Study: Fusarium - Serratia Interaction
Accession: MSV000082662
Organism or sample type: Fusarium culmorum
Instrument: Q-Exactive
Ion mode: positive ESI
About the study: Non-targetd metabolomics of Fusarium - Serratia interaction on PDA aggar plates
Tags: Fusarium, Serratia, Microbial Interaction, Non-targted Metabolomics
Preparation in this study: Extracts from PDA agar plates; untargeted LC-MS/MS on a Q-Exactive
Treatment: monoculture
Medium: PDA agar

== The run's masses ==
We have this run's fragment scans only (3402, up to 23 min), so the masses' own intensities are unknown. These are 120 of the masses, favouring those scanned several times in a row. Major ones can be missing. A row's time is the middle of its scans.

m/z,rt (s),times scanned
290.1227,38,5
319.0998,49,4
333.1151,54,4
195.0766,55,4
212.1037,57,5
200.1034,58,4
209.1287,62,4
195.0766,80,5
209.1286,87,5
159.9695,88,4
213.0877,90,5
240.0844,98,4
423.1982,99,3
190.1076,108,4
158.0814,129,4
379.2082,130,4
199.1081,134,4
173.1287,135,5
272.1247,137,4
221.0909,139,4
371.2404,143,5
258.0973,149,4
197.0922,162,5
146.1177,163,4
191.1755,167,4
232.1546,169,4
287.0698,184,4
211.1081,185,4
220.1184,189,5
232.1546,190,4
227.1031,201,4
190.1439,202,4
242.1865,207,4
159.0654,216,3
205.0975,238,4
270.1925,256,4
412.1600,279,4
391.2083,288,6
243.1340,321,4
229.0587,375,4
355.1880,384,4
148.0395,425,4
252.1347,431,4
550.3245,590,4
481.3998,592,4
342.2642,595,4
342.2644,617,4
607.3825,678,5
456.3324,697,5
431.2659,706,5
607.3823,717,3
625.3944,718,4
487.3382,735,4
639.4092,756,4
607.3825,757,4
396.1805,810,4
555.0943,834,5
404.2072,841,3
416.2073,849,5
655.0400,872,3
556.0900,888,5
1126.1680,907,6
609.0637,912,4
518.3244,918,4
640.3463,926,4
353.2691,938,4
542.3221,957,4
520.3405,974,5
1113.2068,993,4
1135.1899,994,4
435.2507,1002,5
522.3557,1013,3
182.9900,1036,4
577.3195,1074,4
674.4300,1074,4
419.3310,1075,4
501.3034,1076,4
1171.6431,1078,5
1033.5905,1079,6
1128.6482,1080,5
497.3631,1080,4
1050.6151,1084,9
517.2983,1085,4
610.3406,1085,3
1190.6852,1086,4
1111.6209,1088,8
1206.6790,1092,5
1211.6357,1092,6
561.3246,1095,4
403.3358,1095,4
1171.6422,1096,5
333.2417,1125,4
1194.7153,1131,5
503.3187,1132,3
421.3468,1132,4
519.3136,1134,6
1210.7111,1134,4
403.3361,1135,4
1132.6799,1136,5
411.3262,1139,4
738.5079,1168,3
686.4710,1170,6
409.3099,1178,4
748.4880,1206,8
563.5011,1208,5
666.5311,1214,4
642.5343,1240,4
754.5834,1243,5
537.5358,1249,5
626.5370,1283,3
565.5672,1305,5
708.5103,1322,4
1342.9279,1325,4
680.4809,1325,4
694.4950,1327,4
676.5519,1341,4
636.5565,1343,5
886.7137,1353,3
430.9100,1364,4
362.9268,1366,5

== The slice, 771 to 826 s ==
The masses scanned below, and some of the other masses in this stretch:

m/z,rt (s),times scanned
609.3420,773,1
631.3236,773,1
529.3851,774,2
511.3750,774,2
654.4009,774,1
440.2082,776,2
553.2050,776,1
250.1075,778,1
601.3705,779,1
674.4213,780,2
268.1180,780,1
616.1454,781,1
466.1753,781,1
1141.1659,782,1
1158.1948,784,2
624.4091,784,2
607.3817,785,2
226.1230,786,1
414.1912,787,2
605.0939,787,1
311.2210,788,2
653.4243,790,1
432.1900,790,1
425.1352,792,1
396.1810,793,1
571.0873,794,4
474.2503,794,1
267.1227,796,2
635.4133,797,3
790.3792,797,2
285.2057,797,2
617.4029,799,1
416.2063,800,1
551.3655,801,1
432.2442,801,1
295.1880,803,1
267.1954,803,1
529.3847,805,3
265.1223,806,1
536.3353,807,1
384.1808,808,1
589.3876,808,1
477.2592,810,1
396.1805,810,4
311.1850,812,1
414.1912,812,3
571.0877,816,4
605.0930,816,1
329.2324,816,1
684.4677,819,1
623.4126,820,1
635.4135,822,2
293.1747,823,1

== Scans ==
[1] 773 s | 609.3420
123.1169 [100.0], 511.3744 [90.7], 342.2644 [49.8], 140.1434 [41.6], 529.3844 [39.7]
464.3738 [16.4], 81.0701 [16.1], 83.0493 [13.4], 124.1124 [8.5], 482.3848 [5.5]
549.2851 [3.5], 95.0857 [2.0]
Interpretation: Losses from the precursor: SO3 to 529.3844. By mass alone: 140.1434 C9H18N+, 124.1124 C8H14N+, 123.1169 C9H15+, 83.0493 C5H7O+, 81.0701 C6H9+.

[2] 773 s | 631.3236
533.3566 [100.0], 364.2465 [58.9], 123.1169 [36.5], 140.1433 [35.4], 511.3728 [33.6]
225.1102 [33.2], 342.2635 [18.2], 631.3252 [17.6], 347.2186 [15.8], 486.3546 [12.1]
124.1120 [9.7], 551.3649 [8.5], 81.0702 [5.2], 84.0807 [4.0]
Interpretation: By mass alone: 140.1433 C9H18N+, 124.1120 C8H14N+, 123.1169 C9H15+, 81.0702 C6H9+.

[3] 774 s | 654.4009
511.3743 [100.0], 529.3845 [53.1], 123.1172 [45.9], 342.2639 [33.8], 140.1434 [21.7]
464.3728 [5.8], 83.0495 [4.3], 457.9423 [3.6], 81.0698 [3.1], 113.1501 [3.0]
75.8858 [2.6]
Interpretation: By mass alone: 140.1434 C9H18N+, 123.1172 C9H15+.

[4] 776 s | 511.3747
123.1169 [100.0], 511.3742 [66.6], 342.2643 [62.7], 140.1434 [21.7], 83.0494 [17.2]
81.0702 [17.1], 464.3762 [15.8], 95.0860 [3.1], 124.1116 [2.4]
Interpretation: Likely formula C28H50N2O6 ([M+H]+, ion C28H51N2O6+). Confidence 0.96.
Assigned peaks:
  81.0702 C6H9+
  83.0494 C5H7O+
  123.1169 C9H15+
  140.1434 C9H18N+
  342.2643 C19H36NO4+
  511.3742 precursor

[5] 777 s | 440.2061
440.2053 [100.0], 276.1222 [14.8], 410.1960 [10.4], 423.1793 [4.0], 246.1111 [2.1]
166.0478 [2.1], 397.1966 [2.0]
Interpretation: Formula candidates: C25H30NO6+, score 0.87. Top candidate: [M+NH4]+ of C25H26O6. Under C25H30NO6+: peaks explained: 423.1793 C25H27O6+, 410.1960 C24H28NO5+, 276.1222 C15H18NO4+. Losses from the precursor: NH3 to 423.1793, CH2O to 410.1960.

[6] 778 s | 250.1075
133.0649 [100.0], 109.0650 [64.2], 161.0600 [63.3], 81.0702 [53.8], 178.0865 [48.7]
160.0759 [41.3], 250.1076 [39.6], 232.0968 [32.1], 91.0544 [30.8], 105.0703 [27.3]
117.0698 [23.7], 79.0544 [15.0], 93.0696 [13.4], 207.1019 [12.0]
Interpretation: The ion is C13H16NO4+. Confidence 1.00.
Assigned peaks:
  79.0544 C6H7+
  81.0702 C6H9+
  91.0544 C7H7+
  93.0696 C7H9+
  105.0703 C8H9+
  109.0650 C7H9O+
  117.0698 C9H9+
  133.0649 C9H9O+
  160.0759 C10H10NO+ (C3H6O3 lost)
  161.0600 C10H9O2+ (C3H7NO2 lost)
  178.0865 C10H12NO2+ (C3H4O2 lost)
  207.1019 C12H15O3+ (HNCO lost)
  232.0968 C13H14NO3+ (H2O lost)
  250.1076 precursor

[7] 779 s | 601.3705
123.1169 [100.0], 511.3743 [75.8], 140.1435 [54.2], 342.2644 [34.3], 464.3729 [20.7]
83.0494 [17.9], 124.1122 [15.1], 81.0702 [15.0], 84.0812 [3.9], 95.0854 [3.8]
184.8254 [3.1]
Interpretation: Formula candidates: C30H53N2O10+, score 0.17. By mass alone: 140.1435 C9H18N+, 124.1122 C8H14N+, 123.1169 C9H15+, 83.0494 C5H7O+, 81.0702 C6H9+.

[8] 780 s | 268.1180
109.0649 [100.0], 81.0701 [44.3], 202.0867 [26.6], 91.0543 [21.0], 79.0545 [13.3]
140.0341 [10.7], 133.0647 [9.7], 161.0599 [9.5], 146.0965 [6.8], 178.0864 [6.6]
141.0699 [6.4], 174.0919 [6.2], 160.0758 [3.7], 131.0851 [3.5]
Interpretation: Likely formula C13H17NO5 ([M+H]+, ion C13H18NO5+). Confidence 0.82.
Assigned peaks:
  79.0545 C6H7+
  81.0701 C6H9+
  91.0543 C7H7+
  109.0649 C7H9O+
  133.0647 C9H9O+
  140.0341 C6H6NO3+
  141.0699 C11H9+
  146.0965 C10H12N+
  161.0599 C10H9O2+
  174.0919 C11H12NO+ (C2H6O4 lost)
  178.0864 C10H12NO2+ (C3H6O3 lost)
  202.0867 C12H12NO2+

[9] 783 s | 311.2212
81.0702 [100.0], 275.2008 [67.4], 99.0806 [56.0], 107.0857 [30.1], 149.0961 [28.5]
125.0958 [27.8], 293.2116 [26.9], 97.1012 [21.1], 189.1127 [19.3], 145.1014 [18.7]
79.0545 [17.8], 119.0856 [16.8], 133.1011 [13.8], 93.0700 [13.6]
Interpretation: The ion is C18H31O4+. Confidence 1.00.
Assigned peaks:
  79.0545 C6H7+
  81.0702 C6H9+
  93.0700 C7H9+
  97.1012 C7H13+
  99.0806 C6H11O+
  107.0857 C8H11+
  119.0856 C9H11+
  125.0958 C8H13O+
  133.1011 C10H13+
  145.1014 C11H13+
  149.0961 C10H13O+
  189.1127 C9H17O4+
  275.2008 C18H27O2+ (2 H2O lost)
  293.2116 C18H29O3+ (H2O lost)

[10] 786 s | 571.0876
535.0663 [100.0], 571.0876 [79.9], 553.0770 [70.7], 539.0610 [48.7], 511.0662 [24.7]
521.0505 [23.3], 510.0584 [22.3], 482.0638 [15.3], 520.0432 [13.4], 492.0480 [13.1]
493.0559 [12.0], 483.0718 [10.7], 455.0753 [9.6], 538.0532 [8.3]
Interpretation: Likely formula C30H18O12 ([M+H]+, ion C30H19O12+). Confidence 0.98.
Assigned peaks:
  455.0753 C26H15O8+
  482.0638 C27H14O9+•
  483.0718 C27H15O9+ (C3H4O3 lost)
  511.0662 C28H15O10+ (C2H4O2 lost)
  539.0610 C29H15O11+ (CH4O lost)
  553.0770 C30H17O11+ (H2O lost)
  571.0876 precursor

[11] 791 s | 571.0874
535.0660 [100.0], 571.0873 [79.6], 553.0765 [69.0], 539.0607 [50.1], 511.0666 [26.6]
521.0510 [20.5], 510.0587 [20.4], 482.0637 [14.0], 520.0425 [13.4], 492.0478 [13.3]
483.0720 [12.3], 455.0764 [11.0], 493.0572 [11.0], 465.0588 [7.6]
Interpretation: Likely formula C30H18O12 ([M+H]+, ion C30H19O12+). Confidence 0.98.
Assigned peaks:
  455.0764 C26H15O8+
  482.0637 C27H14O9+•
  483.0720 C27H15O9+ (C3H4O3 lost)
  511.0666 C28H15O10+ (C2H4O2 lost)
  539.0607 C29H15O11+ (CH4O lost)
  553.0765 C30H17O11+ (H2O lost)
  571.0873 precursor

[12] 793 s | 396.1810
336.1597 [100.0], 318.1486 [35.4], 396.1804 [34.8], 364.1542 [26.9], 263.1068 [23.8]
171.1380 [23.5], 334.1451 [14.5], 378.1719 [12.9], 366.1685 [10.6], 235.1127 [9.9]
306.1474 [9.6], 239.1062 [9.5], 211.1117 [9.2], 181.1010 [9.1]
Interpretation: The ion is C23H26NO5+. Confidence 0.96.
Chance of each structure for C23H29NO7 [M+H-2H2O]+:
  0.04 Fusarin F, CC=C(C=C(C)C=C(C)C=CC=C(C)C(=O)C1(O)C(=O)NC2(CCO)OC21)C(=O)OC
  0.04 COC(=O)C(C=C(C)C=C(C)C=CC=C(C)C(=O)C1C(O)=NC2(O)CCOC12)=CCO (in silico)
  0.03 CC=C(C=C(C)C(C)=CC=CC=C(C)C(=O)C12OC1C(O)(CCO)NC2=O)C(=O)OC
  0.89 not listed
Assigned peaks:
  171.1380 C10H19O2+
  181.1010 C14H13+
  211.1117 C15H15O+
  235.1127 C17H15O+
  239.1062 C16H15O2+
  263.1068 C18H15O2+
  306.1474 C20H20NO2+ (C3H6O3 lost)
  318.1486 C21H20NO2+ (C2H6O3 lost)
  334.1451 C21H20NO3+ (C2H6O2 lost)
  336.1597 C21H22NO3+ (C2H4O2 lost)
  364.1542 C22H22NO4+ (CH4O lost)
  366.1685 C22H24NO4+ (CH2O lost)
  378.1719 C23H24NO4+ (H2O lost)
  396.1804 precursor

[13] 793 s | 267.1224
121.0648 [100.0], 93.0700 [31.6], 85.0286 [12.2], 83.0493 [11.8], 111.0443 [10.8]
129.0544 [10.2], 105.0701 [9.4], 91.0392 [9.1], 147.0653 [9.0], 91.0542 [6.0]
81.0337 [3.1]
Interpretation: The ion is C14H19O5+. Confidence 0.99.
Assigned peaks:
  83.0493 C5H7O+
  85.0286 C4H5O2+
  91.0392 C3H7O3+
  91.0542 C7H7+
  93.0700 C7H9+
  105.0701 C8H9+
  111.0443 C6H7O2+
  121.0648 C8H9O+
  129.0544 C6H9O3+
  147.0653 C6H11O4+

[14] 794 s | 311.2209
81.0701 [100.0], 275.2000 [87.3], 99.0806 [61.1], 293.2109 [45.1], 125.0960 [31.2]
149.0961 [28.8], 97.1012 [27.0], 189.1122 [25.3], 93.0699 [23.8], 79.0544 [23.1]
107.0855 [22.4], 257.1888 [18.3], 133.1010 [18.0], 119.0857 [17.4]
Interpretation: The ion is C18H31O4+. Confidence 1.00.
Assigned peaks:
  79.0544 C6H7+
  81.0701 C6H9+
  93.0699 C7H9+
  97.1012 C7H13+
  99.0806 C6H11O+
  107.0855 C8H11+
  119.0857 C9H11+
  125.0960 C8H13O+
  133.1010 C10H13+
  149.0961 C10H13O+
  189.1122 C9H17O4+
  257.1888 C18H25O+ (3 H2O lost)
  275.2000 C18H27O2+ (2 H2O lost)
  293.2109 C18H29O3+ (H2O lost)

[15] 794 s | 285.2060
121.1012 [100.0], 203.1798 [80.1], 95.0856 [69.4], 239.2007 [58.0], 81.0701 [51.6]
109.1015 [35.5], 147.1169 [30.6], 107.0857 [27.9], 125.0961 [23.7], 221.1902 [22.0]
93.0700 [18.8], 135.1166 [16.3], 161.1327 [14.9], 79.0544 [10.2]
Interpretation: Likely formula C16H28O4 ([M+H]+, ion C16H29O4+). Confidence 0.74.
Assigned peaks:
  79.0544 C6H7+
  81.0701 C6H9+
  93.0700 C7H9+
  95.0856 C7H11+
  107.0857 C8H11+
  109.1015 C8H13+
  121.1012 C9H13+
  125.0961 C8H13O+
  135.1166 C10H15+
  147.1169 C11H15+
  203.1798 C15H23+
  221.1902 C15H25O+ (CH2O2 + H2O lost)
  239.2007 C15H27O2+ (CH2O2 lost)

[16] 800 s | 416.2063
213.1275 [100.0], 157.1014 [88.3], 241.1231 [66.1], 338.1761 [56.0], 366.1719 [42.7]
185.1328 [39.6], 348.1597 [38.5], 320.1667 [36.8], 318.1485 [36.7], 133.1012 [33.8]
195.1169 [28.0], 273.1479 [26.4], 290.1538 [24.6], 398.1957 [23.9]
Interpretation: Tentatively CC=C(C=C(C)C=C(C)C=CC=C(C)C(=O)C1C(=O)NC2(O)CCOC12)C(=O)OC or a related isomer (C23H29NO6, [M+H]+). Confidence 0.51.
Chance of each structure for C23H29NO6 [M+H]+:
  0.35 CC=C(C=C(C)C=C(C)C=CC=C(C)C(=O)C1C(=O)NC2(O)CCOC12)C(=O)OC
  0.65 not listed
Assigned peaks:
  133.1012 C10H13+
  157.1014 C12H13+
  185.1328 C14H17+
  195.1169 C15H15+
  213.1275 C15H17O+
  241.1231 C16H17O2+
  273.1479 C17H21O3+
  290.1538 C20H20NO+
  318.1485 C21H20NO2+
  320.1667 C21H22NO2+
  338.1761 C21H24NO3+ (C2H6O3 lost)
  348.1597 C22H22NO3+
  366.1719 C22H24NO4+
  398.1957 C23H28NO5+ (H2O lost)

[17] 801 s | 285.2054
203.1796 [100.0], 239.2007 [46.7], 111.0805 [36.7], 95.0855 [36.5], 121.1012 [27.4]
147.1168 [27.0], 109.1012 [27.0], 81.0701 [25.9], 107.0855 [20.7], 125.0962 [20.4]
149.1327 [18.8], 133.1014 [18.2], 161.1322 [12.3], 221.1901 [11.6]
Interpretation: Likely formula C16H28O4 ([M+H]+, ion C16H29O4+). Confidence 0.75.
Assigned peaks:
  81.0701 C6H9+
  95.0855 C7H11+
  107.0855 C8H11+
  109.1012 C8H13+
  111.0805 C7H11O+
  121.1012 C9H13+
  125.0962 C8H13O+
  133.1014 C10H13+
  147.1168 C11H15+
  149.1327 C11H17+
  203.1796 C15H23+
  221.1901 C15H25O+ (CH2O2 + H2O lost)
  239.2007 C15H27O2+ (CH2O2 lost)

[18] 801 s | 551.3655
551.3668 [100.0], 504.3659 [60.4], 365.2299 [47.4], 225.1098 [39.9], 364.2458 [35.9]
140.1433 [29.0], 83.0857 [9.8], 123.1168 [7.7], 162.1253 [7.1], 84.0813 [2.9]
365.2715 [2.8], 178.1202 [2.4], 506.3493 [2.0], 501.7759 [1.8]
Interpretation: Likely formula C28H52N2O7 ([M+Na]+, ion C28H52N2NaO7+). Another ion of the same compound would help confirm this. Confidence 0.81.
Assigned peaks:
  83.0857 C6H11+
  84.0813 C5H10N+
  123.1168 C9H15+
  140.1433 C9H18N+
  162.1253 C9H17NNa+
  225.1098 C10H18NaO4+
  364.2458 C19H35NNaO4+
  551.3668 precursor

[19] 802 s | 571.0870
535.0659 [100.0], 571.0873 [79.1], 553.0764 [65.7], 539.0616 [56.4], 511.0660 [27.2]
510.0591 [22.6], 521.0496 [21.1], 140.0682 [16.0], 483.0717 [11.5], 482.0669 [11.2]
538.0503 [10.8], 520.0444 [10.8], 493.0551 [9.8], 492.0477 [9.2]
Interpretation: Likely formula C30H18O12 ([M+H]+, ion C30H19O12+). Confidence 0.98.
Assigned peaks:
  483.0717 C27H15O9+ (C3H4O3 lost)
  511.0660 C28H15O10+ (C2H4O2 lost)
  539.0616 C29H15O11+ (CH4O lost)
  553.0764 C30H17O11+ (H2O lost)
  571.0873 precursor

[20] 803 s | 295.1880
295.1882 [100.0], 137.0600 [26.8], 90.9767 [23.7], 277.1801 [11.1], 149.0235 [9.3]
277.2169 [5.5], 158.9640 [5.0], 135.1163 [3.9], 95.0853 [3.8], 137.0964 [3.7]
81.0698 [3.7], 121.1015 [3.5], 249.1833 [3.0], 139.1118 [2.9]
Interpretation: Losses from the precursor: CH2O2 to 249.1833. By mass alone: 135.1163 C10H15+, 95.0853 C7H11+, 81.0698 C6H9+.

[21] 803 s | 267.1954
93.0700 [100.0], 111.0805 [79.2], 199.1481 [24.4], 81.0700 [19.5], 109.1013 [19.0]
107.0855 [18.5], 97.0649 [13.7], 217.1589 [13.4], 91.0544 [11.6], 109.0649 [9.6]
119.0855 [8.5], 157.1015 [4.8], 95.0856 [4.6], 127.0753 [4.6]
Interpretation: Likely formula C16H26O3 ([M+H]+, ion C16H27O3+). Confidence 0.92.
Assigned peaks:
  81.0700 C6H9+
  91.0544 C7H7+
  93.0700 C7H9+
  95.0856 C7H11+
  97.0649 C6H9O+
  107.0855 C8H11+
  109.0649 C7H9O+
  109.1013 C8H13+
  111.0805 C7H11O+
  119.0855 C9H11+
  127.0753 C7H11O2+
  199.1481 C15H19+
  217.1589 C15H21O+

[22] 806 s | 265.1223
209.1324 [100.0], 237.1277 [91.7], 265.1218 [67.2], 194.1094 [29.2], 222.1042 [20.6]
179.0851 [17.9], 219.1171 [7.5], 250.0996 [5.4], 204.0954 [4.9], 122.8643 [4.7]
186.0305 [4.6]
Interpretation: The ion is C18H17O2+. May be an in-source fragment. Confidence 0.98.
Assigned peaks:
  179.0851 C14H11+ (C4H6O2 lost)
  194.1094 C15H14+•
  209.1324 C16H17+ (C2O2 lost)
  219.1171 C17H15+ (CH2O2 lost)
  222.1042 C16H14O+•
  237.1277 C17H17O+ (CO lost)
  265.1218 precursor

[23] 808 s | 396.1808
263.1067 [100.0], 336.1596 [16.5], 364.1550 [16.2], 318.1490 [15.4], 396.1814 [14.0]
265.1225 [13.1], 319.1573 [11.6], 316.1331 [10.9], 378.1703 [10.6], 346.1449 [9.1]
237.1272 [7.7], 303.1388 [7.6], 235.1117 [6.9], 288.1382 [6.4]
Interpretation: The ion is C23H26NO5+. Confidence 1.00.
Assigned peaks:
  235.1117 C17H15O+
  237.1272 C17H17O+
  263.1067 C18H15O2+
  265.1225 C18H17O2+
  288.1382 C20H18NO+
  303.1388 C21H19O2+ (C2H7NO3 lost)
  316.1331 C21H18NO2+
  318.1490 C21H20NO2+ (C2H6O3 lost)
  319.1573 C21H21NO2+•
  336.1596 C21H22NO3+ (C2H4O2 lost)
  346.1449 C22H20NO3+
  364.1550 C22H22NO4+ (CH4O lost)
  378.1703 C23H24NO4+ (H2O lost)
  396.1814 precursor

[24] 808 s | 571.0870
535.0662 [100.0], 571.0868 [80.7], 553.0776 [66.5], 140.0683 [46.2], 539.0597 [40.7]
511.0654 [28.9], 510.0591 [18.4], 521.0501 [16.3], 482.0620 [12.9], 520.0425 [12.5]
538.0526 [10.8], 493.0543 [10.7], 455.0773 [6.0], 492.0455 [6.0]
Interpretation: Likely formula C30H18O12 ([M+H]+, ion C30H19O12+). Confidence 0.98.
Assigned peaks:
  455.0773 C26H15O8+
  482.0620 C27H14O9+•
  511.0654 C28H15O10+ (C2H4O2 lost)
  539.0597 C29H15O11+ (CH4O lost)
  553.0776 C30H17O11+ (H2O lost)
  571.0868 precursor

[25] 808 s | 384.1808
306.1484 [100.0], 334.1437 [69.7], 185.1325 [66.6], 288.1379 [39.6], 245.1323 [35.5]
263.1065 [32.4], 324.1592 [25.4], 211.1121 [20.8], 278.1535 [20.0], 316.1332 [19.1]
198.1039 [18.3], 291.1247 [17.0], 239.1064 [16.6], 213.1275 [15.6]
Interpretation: The ion is C22H26NO5+. Confidence 0.97.
Assigned peaks:
  185.1325 C14H17+
  198.1039 C14H14O+•
  211.1121 C15H15O+
  213.1275 C15H17O+
  239.1064 C16H15O2+
  245.1323 C19H17+
  263.1065 C18H15O2+
  278.1535 C19H20NO+
  288.1379 C20H18NO+
  291.1247 C19H17NO2+•
  306.1484 C20H20NO2+ (C2H6O3 lost)
  316.1332 C21H18NO2+
  324.1592 C20H22NO3+ (C2H4O2 lost)
  334.1437 C21H20NO3+

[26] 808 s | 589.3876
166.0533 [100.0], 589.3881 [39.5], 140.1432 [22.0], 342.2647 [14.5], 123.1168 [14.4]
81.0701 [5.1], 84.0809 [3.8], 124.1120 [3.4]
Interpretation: By mass alone: 140.1432 C9H18N+, 123.1168 C9H15+, 81.0701 C6H9+.

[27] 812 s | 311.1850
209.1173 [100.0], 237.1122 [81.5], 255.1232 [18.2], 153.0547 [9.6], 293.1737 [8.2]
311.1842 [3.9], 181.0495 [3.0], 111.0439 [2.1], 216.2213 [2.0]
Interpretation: Likely formula C17H26O5 ([M+H]+, ion C17H27O5+). Confidence 0.83.
Assigned peaks:
  153.0547 C8H9O3+
  209.1173 C12H17O3+
  237.1122 C13H17O4+ (C4H10O lost)
  255.1232 C13H19O5+ (C4H8 lost)
  293.1737 C17H25O4+ (H2O lost)
  311.1842 precursor

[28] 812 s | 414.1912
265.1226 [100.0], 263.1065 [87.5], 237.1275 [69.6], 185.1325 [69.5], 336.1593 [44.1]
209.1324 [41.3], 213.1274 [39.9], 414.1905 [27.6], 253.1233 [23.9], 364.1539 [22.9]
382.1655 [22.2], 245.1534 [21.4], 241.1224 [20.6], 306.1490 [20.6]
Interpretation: The ion is C23H28NO6+. Confidence 1.00.
Assigned peaks:
  185.1325 C14H17+
  209.1324 C16H17+
  213.1274 C15H17O+
  237.1275 C17H17O+
  241.1224 C16H17O2+
  245.1534 C16H21O2+
  253.1233 C17H17O2+
  263.1065 C18H15O2+
  265.1226 C18H17O2+
  306.1490 C20H20NO2+
  336.1593 C21H22NO3+ (C2H6O3 lost)
  364.1539 C22H22NO4+
  382.1655 C22H24NO5+ (CH4O lost)
  414.1905 precursor

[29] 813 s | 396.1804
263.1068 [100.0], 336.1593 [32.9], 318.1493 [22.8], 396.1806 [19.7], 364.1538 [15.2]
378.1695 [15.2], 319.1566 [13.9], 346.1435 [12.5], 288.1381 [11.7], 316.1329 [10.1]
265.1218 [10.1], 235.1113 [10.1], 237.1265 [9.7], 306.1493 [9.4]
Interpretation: The ion is C23H26NO5+. Confidence 1.00.
Assigned peaks:
  235.1113 C17H15O+
  237.1265 C17H17O+
  263.1068 C18H15O2+
  265.1218 C18H17O2+
  288.1381 C20H18NO+
  306.1493 C20H20NO2+ (C3H6O3 lost)
  316.1329 C21H18NO2+
  318.1493 C21H20NO2+ (C2H6O3 lost)
  319.1566 C21H21NO2+•
  336.1593 C21H22NO3+ (C2H4O2 lost)
  346.1435 C22H20NO3+
  364.1538 C22H22NO4+ (CH4O lost)
  378.1695 C23H24NO4+ (H2O lost)
  396.1806 precursor

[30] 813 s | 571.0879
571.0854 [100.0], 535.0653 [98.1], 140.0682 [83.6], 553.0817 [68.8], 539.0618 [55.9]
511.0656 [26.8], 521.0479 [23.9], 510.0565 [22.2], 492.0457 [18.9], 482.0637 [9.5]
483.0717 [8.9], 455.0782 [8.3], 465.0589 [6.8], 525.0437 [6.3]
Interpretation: Likely formula C30H18O12 ([M+H]+, ion C30H19O12+). Confidence 0.97.
Assigned peaks:
  455.0782 C26H15O8+
  483.0717 C27H15O9+ (C3H4O3 lost)
  511.0656 C28H15O10+ (C2H4O2 lost)
  539.0618 C29H15O11+ (CH4O lost)
  571.0854 precursor

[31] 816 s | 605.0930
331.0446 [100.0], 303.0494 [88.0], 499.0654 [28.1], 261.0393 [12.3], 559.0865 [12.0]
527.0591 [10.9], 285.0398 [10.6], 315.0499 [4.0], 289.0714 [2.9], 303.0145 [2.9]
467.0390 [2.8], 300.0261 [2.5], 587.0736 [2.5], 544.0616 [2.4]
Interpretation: The ion is C30H21O14+. Confidence 0.97.
Assigned peaks:
  261.0393 C13H9O6+
  285.0398 C15H9O6+
  303.0494 C15H11O7+
  331.0446 C16H11O8+
  499.0654 C27H15O10+
  527.0591 C28H15O11+ (C2H6O3 lost)
  559.0865 C29H19O12+ (CH2O2 lost)

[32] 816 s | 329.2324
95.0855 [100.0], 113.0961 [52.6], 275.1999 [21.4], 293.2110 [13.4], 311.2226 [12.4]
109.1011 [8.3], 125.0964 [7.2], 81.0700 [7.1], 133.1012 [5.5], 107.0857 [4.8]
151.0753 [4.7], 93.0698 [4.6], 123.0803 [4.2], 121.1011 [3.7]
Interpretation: Likely formula C18H32O5 ([M+H]+, ion C18H33O5+). Confidence 0.70.
Assigned peaks:
  81.0700 C6H9+
  93.0698 C7H9+
  95.0855 C7H11+
  107.0857 C8H11+
  109.1011 C8H13+
  113.0961 C7H13O+
  123.0803 C8H11O+
  125.0964 C8H13O+
  133.1012 C10H13+
  151.0753 C9H11O2+
  275.1999 C18H27O2+ (3 H2O lost)
  293.2110 C18H29O3+ (2 H2O lost)
  311.2226 C18H31O4+ (H2O lost)

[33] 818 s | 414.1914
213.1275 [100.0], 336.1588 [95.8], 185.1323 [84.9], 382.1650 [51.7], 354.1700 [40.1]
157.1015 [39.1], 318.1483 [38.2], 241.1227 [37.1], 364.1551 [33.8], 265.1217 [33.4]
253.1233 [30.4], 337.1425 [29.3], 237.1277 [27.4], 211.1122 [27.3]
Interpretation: Likely formula C23H27NO6 ([M+H]+, ion C23H28NO6+). Confidence 0.81.
Chance of each structure for C23H29NO7 [M+H-H2O]+:
  0.16 Fusarin F, CC=C(C=C(C)C=C(C)C=CC=C(C)C(=O)C1(O)C(=O)NC2(CCO)OC21)C(=O)OC
  0.84 not listed
Assigned peaks:
  157.1015 C12H13+
  185.1323 C14H17+
  211.1122 C15H15O+
  213.1275 C15H17O+
  237.1277 C17H17O+
  241.1227 C16H17O2+
  253.1233 C17H17O2+
  265.1217 C18H17O2+
  318.1483 C21H20NO2+
  336.1588 C21H22NO3+ (C2H6O3 lost)
  337.1425 C21H21O4+ (C2H7NO2 lost)
  354.1700 C21H24NO4+ (C2H4O2 lost)
  364.1551 C22H22NO4+
  382.1650 C22H24NO5+ (CH4O lost)

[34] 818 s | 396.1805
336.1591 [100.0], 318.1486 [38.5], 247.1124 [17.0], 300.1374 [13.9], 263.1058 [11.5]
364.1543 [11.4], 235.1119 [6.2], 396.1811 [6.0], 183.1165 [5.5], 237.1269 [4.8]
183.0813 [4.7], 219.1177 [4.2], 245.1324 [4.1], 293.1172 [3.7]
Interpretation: Appears at about the same time as scan 33, and together they fit one molecule, C23H27NO6, as [M+H]+ there and [M+H-H2O]+ here. The ion is then C23H26NO5+.
Assigned peaks:
  183.0813 C13H11O+
  183.1165 C14H15+
  219.1177 C17H15+
  235.1119 C17H15O+
  237.1269 C17H17O+
  245.1324 C19H17+
  247.1124 C18H15O+
  263.1058 C18H15O2+
  300.1374 C21H18NO+
  318.1486 C21H20NO2+ (C2H6O3 lost)
  336.1591 C21H22NO3+ (C2H4O2 lost)
  364.1543 C22H22NO4+ (CH4O lost)
  396.1811 precursor

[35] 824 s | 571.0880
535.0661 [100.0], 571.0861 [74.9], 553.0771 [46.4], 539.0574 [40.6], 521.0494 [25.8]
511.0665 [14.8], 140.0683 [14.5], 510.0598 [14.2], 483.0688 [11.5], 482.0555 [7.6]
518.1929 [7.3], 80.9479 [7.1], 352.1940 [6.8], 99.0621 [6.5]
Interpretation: Likely formula C30H18O12 ([M+H]+, ion C30H19O12+). Confidence 0.96.
Assigned peaks:
  483.0688 C27H15O9+ (C3H4O3 lost)
  511.0665 C28H15O10+ (C2H4O2 lost)
  553.0771 C30H17O11+ (H2O lost)
  571.0861 precursor

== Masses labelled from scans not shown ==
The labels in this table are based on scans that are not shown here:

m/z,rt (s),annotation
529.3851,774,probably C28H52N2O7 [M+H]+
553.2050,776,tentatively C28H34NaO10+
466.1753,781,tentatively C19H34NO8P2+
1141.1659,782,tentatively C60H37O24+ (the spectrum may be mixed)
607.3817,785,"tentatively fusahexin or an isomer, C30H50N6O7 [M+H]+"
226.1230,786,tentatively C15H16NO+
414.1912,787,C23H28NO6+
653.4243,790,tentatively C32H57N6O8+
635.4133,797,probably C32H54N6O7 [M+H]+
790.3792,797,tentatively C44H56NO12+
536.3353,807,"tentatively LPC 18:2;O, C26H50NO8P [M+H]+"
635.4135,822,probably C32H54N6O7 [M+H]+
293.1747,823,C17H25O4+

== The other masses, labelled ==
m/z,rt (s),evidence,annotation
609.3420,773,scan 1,unassigned
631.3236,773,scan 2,unassigned
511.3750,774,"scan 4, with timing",probably [M+H-H2O]+ of the molecule that gives 529.3851 (C28H52N2O7)
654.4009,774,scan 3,unassigned
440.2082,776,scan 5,unassigned
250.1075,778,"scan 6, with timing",probably [M+H-H2O]+ of the molecule that gives 268.1180 (C13H17NO5)
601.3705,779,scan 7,unassigned
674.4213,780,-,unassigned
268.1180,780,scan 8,probably C13H17NO5 [M+H]+
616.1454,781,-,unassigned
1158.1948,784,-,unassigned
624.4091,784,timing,probably [M+NH4]+ of the molecule that gives 607.3817 (tentatively fusahexin or an isomer)
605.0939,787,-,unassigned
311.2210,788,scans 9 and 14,C18H31O4+
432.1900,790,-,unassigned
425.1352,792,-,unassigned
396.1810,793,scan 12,C23H26NO5+
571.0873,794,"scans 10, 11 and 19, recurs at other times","probably C30H18O12 [M+H]+ (perhaps background, or a peak's tail)"
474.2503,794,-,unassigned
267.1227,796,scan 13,C14H19O5+
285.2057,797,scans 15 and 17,probably C16H28O4 [M+H]+
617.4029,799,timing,probably [M+H-H2O]+ of the molecule that gives 635.4133 (C32H54N6O7)
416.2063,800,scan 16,"tentatively CC=C(C=C(C)C=C(C)C=CC=C(C)C(=O)C1C(=O)NC2(O)CCOC12)C(=O)OC or an isomer, C23H29NO6 [M+H]+"
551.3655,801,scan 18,probably C28H52N2O7 [M+Na]+
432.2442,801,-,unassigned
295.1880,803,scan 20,unassigned
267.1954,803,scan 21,probably C16H26O3 [M+H]+
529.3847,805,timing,probably [M+H]+ of the molecule that gives 551.3655 (C28H52N2O7)
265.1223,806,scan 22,C18H17O2+
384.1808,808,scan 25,C22H26NO5+
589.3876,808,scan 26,unassigned
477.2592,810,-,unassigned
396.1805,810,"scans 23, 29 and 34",C23H26NO5+
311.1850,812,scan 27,probably C17H26O5 [M+H]+
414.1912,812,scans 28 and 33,probably C23H27NO6 [M+H]+
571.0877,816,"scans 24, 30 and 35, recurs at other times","probably C30H18O12 [M+H]+ (perhaps background, or a peak's tail)"
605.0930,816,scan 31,C30H21O14+
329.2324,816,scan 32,probably C18H32O5 [M+H]+
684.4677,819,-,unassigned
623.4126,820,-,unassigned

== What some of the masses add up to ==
- At 774 s, 2 masses probably come from one molecule, C28H52N2O7: 529.3851 [M+H]+ and 511.3750 [M+H-H2O]+.
- At 780 s, 2 masses probably come from one molecule, C13H17NO5: 268.1180 [M+H]+ and 250.1075 [M+H-H2O]+.
- At 785 s, 2 masses probably come from one molecule, tentatively fusahexin or an isomer (C30H50N6O7): 607.3817 [M+H]+ and 624.4091 [M+NH4]+.
- At 797 s, 2 masses probably come from one molecule, C32H54N6O7: 635.4133 [M+H]+ and 617.4029 [M+H-H2O]+.
- At 801 s, 2 masses probably come from one molecule, C28H52N2O7: 551.3655 [M+Na]+ and 529.3847 [M+H]+.